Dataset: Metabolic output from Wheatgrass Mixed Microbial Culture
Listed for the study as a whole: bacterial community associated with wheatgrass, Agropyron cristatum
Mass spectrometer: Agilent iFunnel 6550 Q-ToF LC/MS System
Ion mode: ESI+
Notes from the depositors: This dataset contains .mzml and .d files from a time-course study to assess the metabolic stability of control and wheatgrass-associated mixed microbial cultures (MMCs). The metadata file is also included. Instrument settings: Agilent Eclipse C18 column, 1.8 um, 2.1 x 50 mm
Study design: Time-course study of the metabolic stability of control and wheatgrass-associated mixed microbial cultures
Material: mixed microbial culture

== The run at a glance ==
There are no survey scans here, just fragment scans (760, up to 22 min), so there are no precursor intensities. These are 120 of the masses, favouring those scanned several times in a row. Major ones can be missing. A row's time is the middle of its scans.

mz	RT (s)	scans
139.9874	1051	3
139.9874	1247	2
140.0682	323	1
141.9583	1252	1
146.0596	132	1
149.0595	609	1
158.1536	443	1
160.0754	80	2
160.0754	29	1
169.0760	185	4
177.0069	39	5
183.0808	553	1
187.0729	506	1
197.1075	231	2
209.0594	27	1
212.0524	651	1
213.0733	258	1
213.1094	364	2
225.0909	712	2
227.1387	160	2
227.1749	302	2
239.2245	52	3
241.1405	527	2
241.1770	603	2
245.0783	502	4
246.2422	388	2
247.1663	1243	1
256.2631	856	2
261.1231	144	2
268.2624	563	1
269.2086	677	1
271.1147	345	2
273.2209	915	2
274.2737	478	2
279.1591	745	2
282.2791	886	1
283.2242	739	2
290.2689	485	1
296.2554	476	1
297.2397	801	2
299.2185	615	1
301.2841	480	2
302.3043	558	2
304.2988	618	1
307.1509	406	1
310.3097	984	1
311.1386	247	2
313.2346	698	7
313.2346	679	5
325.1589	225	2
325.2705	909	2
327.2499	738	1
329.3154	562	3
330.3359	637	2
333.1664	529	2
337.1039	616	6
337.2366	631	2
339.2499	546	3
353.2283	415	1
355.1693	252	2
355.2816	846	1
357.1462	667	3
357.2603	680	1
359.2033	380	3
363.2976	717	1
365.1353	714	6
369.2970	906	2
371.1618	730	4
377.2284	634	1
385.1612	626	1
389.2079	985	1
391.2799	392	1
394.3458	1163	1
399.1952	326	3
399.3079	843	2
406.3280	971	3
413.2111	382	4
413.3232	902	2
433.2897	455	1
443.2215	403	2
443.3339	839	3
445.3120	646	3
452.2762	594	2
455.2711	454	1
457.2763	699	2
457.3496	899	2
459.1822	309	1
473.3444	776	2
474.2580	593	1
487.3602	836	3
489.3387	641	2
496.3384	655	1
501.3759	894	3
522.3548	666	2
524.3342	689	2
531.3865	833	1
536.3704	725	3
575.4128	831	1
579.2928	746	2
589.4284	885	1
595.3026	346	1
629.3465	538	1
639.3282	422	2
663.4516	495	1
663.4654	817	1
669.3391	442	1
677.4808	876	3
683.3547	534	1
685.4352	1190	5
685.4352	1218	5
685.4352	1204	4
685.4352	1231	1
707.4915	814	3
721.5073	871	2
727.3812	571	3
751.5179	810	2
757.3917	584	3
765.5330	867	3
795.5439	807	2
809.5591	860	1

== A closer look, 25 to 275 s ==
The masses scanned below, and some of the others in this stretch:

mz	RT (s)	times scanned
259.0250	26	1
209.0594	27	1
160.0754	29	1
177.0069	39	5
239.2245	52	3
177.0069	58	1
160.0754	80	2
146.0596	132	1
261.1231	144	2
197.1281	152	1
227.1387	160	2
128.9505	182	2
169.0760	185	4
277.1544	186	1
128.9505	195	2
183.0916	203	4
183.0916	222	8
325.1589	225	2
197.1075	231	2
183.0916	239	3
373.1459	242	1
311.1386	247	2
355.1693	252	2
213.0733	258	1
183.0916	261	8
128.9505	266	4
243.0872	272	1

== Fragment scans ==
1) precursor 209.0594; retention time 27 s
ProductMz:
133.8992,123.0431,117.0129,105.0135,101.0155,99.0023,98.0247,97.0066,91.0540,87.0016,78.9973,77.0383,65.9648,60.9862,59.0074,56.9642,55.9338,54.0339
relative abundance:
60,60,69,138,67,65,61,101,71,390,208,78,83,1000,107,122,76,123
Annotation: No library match. No formula scored well. Small ions: 77.0383 C6H5+, 54.0339 C3H4N+.

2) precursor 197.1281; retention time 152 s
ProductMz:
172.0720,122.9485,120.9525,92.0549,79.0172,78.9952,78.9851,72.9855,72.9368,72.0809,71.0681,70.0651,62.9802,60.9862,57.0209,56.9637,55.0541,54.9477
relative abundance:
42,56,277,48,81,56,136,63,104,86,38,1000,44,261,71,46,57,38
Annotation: Likely formula C10H16N2O2 ([M+H]+, ion C10H17N2O2+).
Annotated peaks:
55.0541: C4H7+
70.0651: C4H8N+
72.0809: C4H10N+
79.0172: C5H3O+

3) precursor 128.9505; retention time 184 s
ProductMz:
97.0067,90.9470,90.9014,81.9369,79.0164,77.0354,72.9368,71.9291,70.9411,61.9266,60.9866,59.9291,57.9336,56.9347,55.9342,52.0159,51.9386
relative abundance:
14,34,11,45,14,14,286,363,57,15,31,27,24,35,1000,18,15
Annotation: Likely inorganic or metal-containing ion.

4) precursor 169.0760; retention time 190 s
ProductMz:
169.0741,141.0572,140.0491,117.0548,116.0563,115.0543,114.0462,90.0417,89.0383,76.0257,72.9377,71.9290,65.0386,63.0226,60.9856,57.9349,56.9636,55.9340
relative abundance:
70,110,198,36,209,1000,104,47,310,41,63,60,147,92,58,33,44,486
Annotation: [M+H]+ of C11H8N2; a weak lead is Norharman, c1ccc2c(c1)[nH]c1cnccc12 or something close to it. Class: Indoles and derivatives.
Annotated peaks:
63.0226: C5H3+
65.0386: C5H5+
89.0383: C7H5+ (C4H4N2 lost)
114.0462: C9H6+•
115.0543: C9H7+ (C2H2N2 lost)
140.0491: C10H6N+ (CH3N lost)
141.0572: C10H7N+•
169.0741: precursor

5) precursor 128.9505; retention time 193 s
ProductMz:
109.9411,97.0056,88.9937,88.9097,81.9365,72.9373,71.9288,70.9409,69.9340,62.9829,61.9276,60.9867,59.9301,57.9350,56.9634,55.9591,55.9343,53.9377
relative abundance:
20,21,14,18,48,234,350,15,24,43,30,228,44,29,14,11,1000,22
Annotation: Likely inorganic or metal-containing ion.

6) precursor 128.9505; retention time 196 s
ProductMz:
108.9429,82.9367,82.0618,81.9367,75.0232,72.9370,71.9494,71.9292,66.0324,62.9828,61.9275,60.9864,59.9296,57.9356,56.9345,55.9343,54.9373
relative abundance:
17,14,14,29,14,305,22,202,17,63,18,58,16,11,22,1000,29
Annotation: Likely inorganic or metal-containing ion.

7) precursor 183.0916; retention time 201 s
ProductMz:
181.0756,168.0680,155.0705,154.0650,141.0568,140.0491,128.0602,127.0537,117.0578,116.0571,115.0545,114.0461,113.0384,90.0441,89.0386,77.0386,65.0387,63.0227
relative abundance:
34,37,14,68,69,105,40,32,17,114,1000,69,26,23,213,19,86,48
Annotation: Likely Harman, Cc1nccc2c1[nH]c1ccccc12 (C12H10N2, [M+H]+). Class: Harmala alkaloids.
Annotated peaks:
63.0227: C5H3+
65.0387: C5H5+
89.0386: C7H5+ (C5H6N2 lost)
115.0545: C9H7+ (C3H4N2 lost)
140.0491: C10H6N+ (C2H5N lost)
154.0650: C11H8N+ (CH3N lost)
Candidates for C12H10N2 [M+H]+, with the chance of each:
Harman, Cc1nccc2c1[nH]c1ccccc12, p=81%
not listed, p=19%

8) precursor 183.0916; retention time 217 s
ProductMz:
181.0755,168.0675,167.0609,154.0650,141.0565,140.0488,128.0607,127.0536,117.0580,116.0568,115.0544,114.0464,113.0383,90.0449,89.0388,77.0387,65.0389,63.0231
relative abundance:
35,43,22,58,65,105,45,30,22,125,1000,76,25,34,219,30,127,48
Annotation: Likely Harman, Cc1nccc2c1[nH]c1ccccc12 (C12H10N2, [M+H]+). Class: Harmala alkaloids.
Annotated peaks:
63.0231: C5H3+
65.0389: C5H5+
89.0388: C7H5+ (C5H6N2 lost)
115.0544: C9H7+ (C3H4N2 lost)
140.0488: C10H6N+ (C2H5N lost)
154.0650: C11H8N+ (CH3N lost)
Candidates for C12H10N2 [M+H]+, with the chance of each:
Harman, Cc1nccc2c1[nH]c1ccccc12, p=81%
not listed, p=19%

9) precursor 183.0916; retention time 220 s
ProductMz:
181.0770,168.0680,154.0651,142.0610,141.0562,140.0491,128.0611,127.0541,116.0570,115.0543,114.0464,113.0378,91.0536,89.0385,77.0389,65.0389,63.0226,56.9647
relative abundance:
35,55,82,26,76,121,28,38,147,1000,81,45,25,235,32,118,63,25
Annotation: Likely Harman, Cc1nccc2c1[nH]c1ccccc12 (C12H10N2, [M+H]+).
Annotated peaks:
63.0226: C5H3+
65.0389: C5H5+
89.0385: C7H5+ (C5H6N2 lost)
113.0378: C9H5+ (C3H6N2 lost)
115.0543: C9H7+ (C3H4N2 lost)
140.0491: C10H6N+ (C2H5N lost)
154.0651: C11H8N+ (CH3N lost)
Candidates for C12H10N2 [M+H]+, with the chance of each:
Harman, Cc1nccc2c1[nH]c1ccccc12, p=81%
not listed, p=19%

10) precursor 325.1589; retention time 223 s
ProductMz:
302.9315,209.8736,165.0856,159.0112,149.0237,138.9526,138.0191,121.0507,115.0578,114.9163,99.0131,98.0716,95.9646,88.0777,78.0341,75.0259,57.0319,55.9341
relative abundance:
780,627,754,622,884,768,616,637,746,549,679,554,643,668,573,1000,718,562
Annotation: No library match. No formula scored well. Small ions: 121.0507 C5H5N4+, 78.0341 C5H4N+.

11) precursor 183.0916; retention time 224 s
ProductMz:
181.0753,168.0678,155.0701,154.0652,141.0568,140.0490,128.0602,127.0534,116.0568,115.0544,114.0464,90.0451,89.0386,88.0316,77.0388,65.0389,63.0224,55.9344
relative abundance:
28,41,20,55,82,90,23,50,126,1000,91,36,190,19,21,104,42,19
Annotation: Likely Harman, Cc1nccc2c1[nH]c1ccccc12 (C12H10N2, [M+H]+). Class: Harmala alkaloids.
Annotated peaks:
63.0224: C5H3+
65.0389: C5H5+
89.0386: C7H5+ (C5H6N2 lost)
115.0544: C9H7+ (C3H4N2 lost)
127.0534: C10H7+ (C2H4N2 lost)
140.0490: C10H6N+ (C2H5N lost)
154.0652: C11H8N+ (CH3N lost)
Candidates for C12H10N2 [M+H]+, with the chance of each:
Harman, Cc1nccc2c1[nH]c1ccccc12, p=81%
not listed, p=19%

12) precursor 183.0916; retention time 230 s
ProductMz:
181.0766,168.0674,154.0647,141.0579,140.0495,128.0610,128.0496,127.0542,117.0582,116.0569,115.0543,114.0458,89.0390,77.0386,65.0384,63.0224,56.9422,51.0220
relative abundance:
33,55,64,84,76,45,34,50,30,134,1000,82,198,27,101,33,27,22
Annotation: Likely Harman, Cc1nccc2c1[nH]c1ccccc12 (C12H10N2, [M+H]+). Class: Harmala alkaloids.
Annotated peaks:
65.0384: C5H5+
89.0390: C7H5+ (C5H6N2 lost)
115.0543: C9H7+ (C3H4N2 lost)
127.0542: C10H7+ (C2H4N2 lost)
140.0495: C10H6N+ (C2H5N lost)
154.0647: C11H8N+ (CH3N lost)
Candidates for C12H10N2 [M+H]+, with the chance of each:
Harman, Cc1nccc2c1[nH]c1ccccc12, p=81%
not listed, p=19%

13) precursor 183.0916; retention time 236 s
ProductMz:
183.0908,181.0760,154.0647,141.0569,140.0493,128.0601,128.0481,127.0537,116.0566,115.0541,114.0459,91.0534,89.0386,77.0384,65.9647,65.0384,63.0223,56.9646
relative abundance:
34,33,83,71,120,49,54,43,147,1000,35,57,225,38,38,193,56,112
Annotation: Likely Harman, Cc1nccc2c1[nH]c1ccccc12 (C12H10N2, [M+H]+). Class: Harmala alkaloids.
Annotated peaks:
63.0223: C5H3+
65.0384: C5H5+
89.0386: C7H5+ (C5H6N2 lost)
91.0534: C7H7+ (C5H4N2 lost)
115.0541: C9H7+ (C3H4N2 lost)
127.0537: C10H7+ (C2H4N2 lost)
140.0493: C10H6N+ (C2H5N lost)
154.0647: C11H8N+ (CH3N lost)
183.0908: precursor
Candidates for C12H10N2 [M+H]+, with the chance of each:
Harman, Cc1nccc2c1[nH]c1ccccc12, p=79%
not listed, p=21%

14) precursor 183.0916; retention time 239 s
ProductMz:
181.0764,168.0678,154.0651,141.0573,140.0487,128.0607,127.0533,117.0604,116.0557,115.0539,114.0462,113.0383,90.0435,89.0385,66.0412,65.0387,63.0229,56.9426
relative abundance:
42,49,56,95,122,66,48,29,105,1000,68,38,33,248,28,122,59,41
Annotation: Likely Harman, Cc1nccc2c1[nH]c1ccccc12 (C12H10N2, [M+H]+).
Annotated peaks:
63.0229: C5H3+
65.0387: C5H5+
89.0385: C7H5+ (C5H6N2 lost)
115.0539: C9H7+ (C3H4N2 lost)
127.0533: C10H7+ (C2H4N2 lost)
140.0487: C10H6N+ (C2H5N lost)
154.0651: C11H8N+ (CH3N lost)
Candidates for C12H10N2 [M+H]+, with the chance of each:
Harman, Cc1nccc2c1[nH]c1ccccc12, p=79%
not listed, p=21%

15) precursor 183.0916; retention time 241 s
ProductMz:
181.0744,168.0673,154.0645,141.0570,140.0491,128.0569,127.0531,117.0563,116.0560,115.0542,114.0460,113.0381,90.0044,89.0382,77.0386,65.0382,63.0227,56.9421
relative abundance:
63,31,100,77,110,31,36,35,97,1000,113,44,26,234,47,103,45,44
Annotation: Likely Harman, Cc1nccc2c1[nH]c1ccccc12 (C12H10N2, [M+H]+). Class: Harmala alkaloids.
Annotated peaks:
63.0227: C5H3+
65.0382: C5H5+
77.0386: C6H5+ phenyl
89.0382: C7H5+ (C5H6N2 lost)
113.0381: C9H5+ (C3H6N2 lost)
114.0460: C9H6+•
115.0542: C9H7+ (C3H4N2 lost)
140.0491: C10H6N+ (C2H5N lost)
154.0645: C11H8N+ (CH3N lost)
Candidates for C12H10N2 [M+H]+, with the chance of each:
Harman, Cc1nccc2c1[nH]c1ccccc12, p=80%
not listed, p=20%

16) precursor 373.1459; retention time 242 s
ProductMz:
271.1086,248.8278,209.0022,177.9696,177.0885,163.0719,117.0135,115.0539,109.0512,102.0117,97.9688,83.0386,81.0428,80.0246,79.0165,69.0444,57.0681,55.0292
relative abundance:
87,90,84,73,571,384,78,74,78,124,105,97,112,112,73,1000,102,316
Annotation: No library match. No formula scored well. Small ions: 115.0539 C9H7+, 69.0444 C3H5N2+, 55.0292 C2H3N2+.

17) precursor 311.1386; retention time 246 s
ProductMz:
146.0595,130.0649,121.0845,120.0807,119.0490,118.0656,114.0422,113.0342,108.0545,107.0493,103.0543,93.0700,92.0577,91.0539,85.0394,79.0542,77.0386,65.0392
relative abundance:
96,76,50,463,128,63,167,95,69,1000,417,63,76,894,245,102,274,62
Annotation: [M+H]+ of C18H18N2O3; a weak lead is cyclo(L-Tyr-Phe), O=C1NC(Cc2ccc(O)cc2)C(=O)NC1Cc1ccccc1 or something close to it. Class: Carboxylic acids and derivatives.
Annotated peaks:
65.0392: C5H5+
77.0386: C6H5+
79.0542: C6H7+
85.0394: C3H5N2O+
91.0539: C7H7+
93.0700: C7H9+
103.0543: C8H7+
107.0493: C7H7O+
113.0342: C4H5N2O2+
118.0656: C8H8N+
119.0490: C8H7O+
120.0807: C8H10N+
130.0649: C9H8N+
146.0595: C9H8NO+
Candidates for C18H18N2O3 [M+H]+, with the chance of each:
cyclo(L-Tyr-Phe), O=C1NC(Cc2ccc(O)cc2)C(=O)NC1Cc1ccccc1, p=33%
not listed, p=67%

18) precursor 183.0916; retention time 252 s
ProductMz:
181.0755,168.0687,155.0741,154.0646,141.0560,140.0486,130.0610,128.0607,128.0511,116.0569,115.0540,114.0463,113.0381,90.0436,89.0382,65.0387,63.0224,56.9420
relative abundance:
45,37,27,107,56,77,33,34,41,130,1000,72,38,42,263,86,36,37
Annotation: Likely Harman, Cc1nccc2c1[nH]c1ccccc12 (C12H10N2, [M+H]+). Class: Harmala alkaloids.
Annotated peaks:
65.0387: C5H5+
89.0382: C7H5+ (C5H6N2 lost)
115.0540: C9H7+ (C3H4N2 lost)
140.0486: C10H6N+ (C2H5N lost)
154.0646: C11H8N+ (CH3N lost)
Candidates for C12H10N2 [M+H]+, with the chance of each:
Harman, Cc1nccc2c1[nH]c1ccccc12, p=80%
not listed, p=20%

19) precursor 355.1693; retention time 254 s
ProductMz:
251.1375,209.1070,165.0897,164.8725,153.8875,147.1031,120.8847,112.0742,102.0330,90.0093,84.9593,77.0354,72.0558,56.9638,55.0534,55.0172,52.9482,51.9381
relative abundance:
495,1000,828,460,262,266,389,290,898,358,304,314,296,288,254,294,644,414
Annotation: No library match. No formula scored well. Small ions: 102.0330 C7H4N+, 55.0534 C4H7+, 55.0172 C3H3O+.

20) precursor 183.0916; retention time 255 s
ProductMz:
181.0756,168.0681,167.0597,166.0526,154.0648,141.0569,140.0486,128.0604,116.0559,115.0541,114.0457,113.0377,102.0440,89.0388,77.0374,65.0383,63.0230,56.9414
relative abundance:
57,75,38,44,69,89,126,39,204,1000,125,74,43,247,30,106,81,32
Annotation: Likely Harman, Cc1nccc2c1[nH]c1ccccc12 (C12H10N2, [M+H]+). Class: Harmala alkaloids.
Annotated peaks:
63.0230: C5H3+
65.0383: C5H5+
89.0388: C7H5+ (C5H6N2 lost)
113.0377: C9H5+ (C3H6N2 lost)
114.0457: C9H6+•
115.0541: C9H7+ (C3H4N2 lost)
140.0486: C10H6N+ (C2H5N lost)
154.0648: C11H8N+ (CH3N lost)
Candidates for C12H10N2 [M+H]+, with the chance of each:
Harman, Cc1nccc2c1[nH]c1ccccc12, p=79%
not listed, p=21%

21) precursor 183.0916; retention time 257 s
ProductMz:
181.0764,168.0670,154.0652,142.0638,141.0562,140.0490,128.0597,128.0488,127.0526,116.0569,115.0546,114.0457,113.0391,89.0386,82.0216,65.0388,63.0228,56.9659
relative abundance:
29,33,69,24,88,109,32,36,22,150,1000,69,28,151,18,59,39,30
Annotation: Likely Harman, Cc1nccc2c1[nH]c1ccccc12 (C12H10N2, [M+H]+). Class: Harmala alkaloids.
Annotated peaks:
65.0388: C5H5+
89.0386: C7H5+ (C5H6N2 lost)
115.0546: C9H7+ (C3H4N2 lost)
140.0490: C10H6N+ (C2H5N lost)
154.0652: C11H8N+ (CH3N lost)
Candidates for C12H10N2 [M+H]+, with the chance of each:
Harman, Cc1nccc2c1[nH]c1ccccc12, p=80%
not listed, p=20%

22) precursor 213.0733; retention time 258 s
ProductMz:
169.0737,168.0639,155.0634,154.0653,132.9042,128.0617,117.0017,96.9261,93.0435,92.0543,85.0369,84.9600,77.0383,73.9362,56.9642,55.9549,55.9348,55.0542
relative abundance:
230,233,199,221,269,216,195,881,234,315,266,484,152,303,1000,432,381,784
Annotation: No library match. No formula scored well. Small ions: 77.0383 C6H5+, 55.0542 C4H7+.

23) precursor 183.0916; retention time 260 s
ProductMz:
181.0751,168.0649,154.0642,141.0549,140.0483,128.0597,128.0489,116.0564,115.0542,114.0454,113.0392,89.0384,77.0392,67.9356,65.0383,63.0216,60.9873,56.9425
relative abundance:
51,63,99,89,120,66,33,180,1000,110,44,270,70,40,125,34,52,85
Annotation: Likely Harman, Cc1nccc2c1[nH]c1ccccc12 (C12H10N2, [M+H]+). Class: Harmala alkaloids.
Annotated peaks:
65.0383: C5H5+
77.0392: C6H5+ phenyl
89.0384: C7H5+ (C5H6N2 lost)
113.0392: C9H5+ (C3H6N2 lost)
114.0454: C9H6+•
115.0542: C9H7+ (C3H4N2 lost)
140.0483: C10H6N+ (C2H5N lost)
154.0642: C11H8N+ (CH3N lost)
Candidates for C12H10N2 [M+H]+, with the chance of each:
Harman, Cc1nccc2c1[nH]c1ccccc12, p=79%
not listed, p=21%

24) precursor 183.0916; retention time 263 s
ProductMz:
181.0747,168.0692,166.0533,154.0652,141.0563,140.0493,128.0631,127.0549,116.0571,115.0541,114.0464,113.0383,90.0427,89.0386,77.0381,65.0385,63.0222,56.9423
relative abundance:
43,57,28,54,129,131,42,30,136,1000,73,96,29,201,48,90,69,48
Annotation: Likely Harman, Cc1nccc2c1[nH]c1ccccc12 (C12H10N2, [M+H]+). Class: Harmala alkaloids.
Annotated peaks:
63.0222: C5H3+
65.0385: C5H5+
77.0381: C6H5+ phenyl
89.0386: C7H5+ (C5H6N2 lost)
113.0383: C9H5+ (C3H6N2 lost)
115.0541: C9H7+ (C3H4N2 lost)
140.0493: C10H6N+ (C2H5N lost)
141.0563: C10H7N+•
154.0652: C11H8N+ (CH3N lost)
Candidates for C12H10N2 [M+H]+, with the chance of each:
Harman, Cc1nccc2c1[nH]c1ccccc12, p=79%
not listed, p=21%

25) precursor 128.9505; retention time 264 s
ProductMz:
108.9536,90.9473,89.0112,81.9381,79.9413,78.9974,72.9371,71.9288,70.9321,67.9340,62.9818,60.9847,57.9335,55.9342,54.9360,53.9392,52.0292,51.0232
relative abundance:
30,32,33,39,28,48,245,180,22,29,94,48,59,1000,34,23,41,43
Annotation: Likely inorganic or metal-containing ion.

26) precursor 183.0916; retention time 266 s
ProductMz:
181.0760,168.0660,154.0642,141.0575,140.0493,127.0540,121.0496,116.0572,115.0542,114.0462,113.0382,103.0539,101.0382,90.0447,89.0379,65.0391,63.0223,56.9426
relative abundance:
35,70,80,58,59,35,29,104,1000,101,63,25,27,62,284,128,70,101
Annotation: Likely Harman, Cc1nccc2c1[nH]c1ccccc12 (C12H10N2, [M+H]+). Class: Harmala alkaloids.
Annotated peaks:
63.0223: C5H3+
65.0391: C5H5+
89.0379: C7H5+ (C5H6N2 lost)
113.0382: C9H5+ (C3H6N2 lost)
114.0462: C9H6+•
115.0542: C9H7+ (C3H4N2 lost)
140.0493: C10H6N+ (C2H5N lost)
154.0642: C11H8N+ (CH3N lost)
Candidates for C12H10N2 [M+H]+, with the chance of each:
Harman, Cc1nccc2c1[nH]c1ccccc12, p=78%
not listed, p=22%

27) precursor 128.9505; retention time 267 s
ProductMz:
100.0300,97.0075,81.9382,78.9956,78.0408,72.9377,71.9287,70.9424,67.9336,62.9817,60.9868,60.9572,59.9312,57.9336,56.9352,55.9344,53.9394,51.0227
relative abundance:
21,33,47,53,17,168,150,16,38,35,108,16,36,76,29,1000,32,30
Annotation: Likely inorganic or metal-containing ion.

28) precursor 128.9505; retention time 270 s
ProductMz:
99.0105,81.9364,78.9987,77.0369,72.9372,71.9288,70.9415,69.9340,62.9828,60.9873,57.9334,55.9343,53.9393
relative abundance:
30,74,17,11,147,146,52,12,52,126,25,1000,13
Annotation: Likely inorganic or metal-containing ion.

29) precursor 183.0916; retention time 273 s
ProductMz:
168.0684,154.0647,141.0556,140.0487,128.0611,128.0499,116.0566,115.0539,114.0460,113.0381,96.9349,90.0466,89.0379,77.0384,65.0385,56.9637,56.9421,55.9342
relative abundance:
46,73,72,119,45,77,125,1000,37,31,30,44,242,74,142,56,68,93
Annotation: Likely Harman, Cc1nccc2c1[nH]c1ccccc12 (C12H10N2, [M+H]+).
Annotated peaks:
65.0385: C5H5+
77.0384: C6H5+ phenyl
89.0379: C7H5+ (C5H6N2 lost)
115.0539: C9H7+ (C3H4N2 lost)
128.0499: C9H6N+ (C3H5N lost)
140.0487: C10H6N+ (C2H5N lost)
154.0647: C11H8N+ (CH3N lost)
Candidates for C12H10N2 [M+H]+, with the chance of each:
Harman, Cc1nccc2c1[nH]c1ccccc12, p=78%
not listed, p=22%

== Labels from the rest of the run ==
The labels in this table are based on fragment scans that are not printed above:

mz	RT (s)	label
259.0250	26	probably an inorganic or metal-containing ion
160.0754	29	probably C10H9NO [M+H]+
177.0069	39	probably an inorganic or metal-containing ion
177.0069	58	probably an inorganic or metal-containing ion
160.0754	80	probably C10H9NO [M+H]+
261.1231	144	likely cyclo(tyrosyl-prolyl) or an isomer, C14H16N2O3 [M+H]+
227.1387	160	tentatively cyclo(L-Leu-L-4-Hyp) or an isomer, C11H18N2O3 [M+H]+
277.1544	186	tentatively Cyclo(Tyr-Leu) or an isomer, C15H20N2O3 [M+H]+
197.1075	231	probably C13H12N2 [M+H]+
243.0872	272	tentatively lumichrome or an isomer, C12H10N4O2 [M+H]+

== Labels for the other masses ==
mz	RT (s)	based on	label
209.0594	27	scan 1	no label
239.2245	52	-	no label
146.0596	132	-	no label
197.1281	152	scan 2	probably C10H16N2O2 [M+H]+
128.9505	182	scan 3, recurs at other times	probably an inorganic or metal-containing ion (perhaps background, or a peak's tail)
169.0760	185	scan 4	tentatively Norharman or an isomer, C11H8N2 [M+H]+
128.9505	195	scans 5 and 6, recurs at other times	probably an inorganic or metal-containing ion (perhaps background, or a peak's tail)
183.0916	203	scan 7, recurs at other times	likely Harman, C12H10N2 [M+H]+ (perhaps background, or a peak's tail)
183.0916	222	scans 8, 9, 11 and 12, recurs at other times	likely Harman, C12H10N2 [M+H]+ (perhaps background, or a peak's tail)
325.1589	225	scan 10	no label
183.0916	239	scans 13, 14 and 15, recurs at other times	likely Harman, C12H10N2 [M+H]+ (perhaps background, or a peak's tail)
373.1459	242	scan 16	no label
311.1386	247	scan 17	tentatively cyclo(L-Tyr-Phe) or an isomer, C18H18N2O3 [M+H]+
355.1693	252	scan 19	no label
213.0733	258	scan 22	no label
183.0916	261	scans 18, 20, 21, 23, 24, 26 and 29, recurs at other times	likely Harman, C12H10N2 [M+H]+ (perhaps background, or a peak's tail)
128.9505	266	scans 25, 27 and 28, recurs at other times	probably an inorganic or metal-containing ion (perhaps background, or a peak's tail)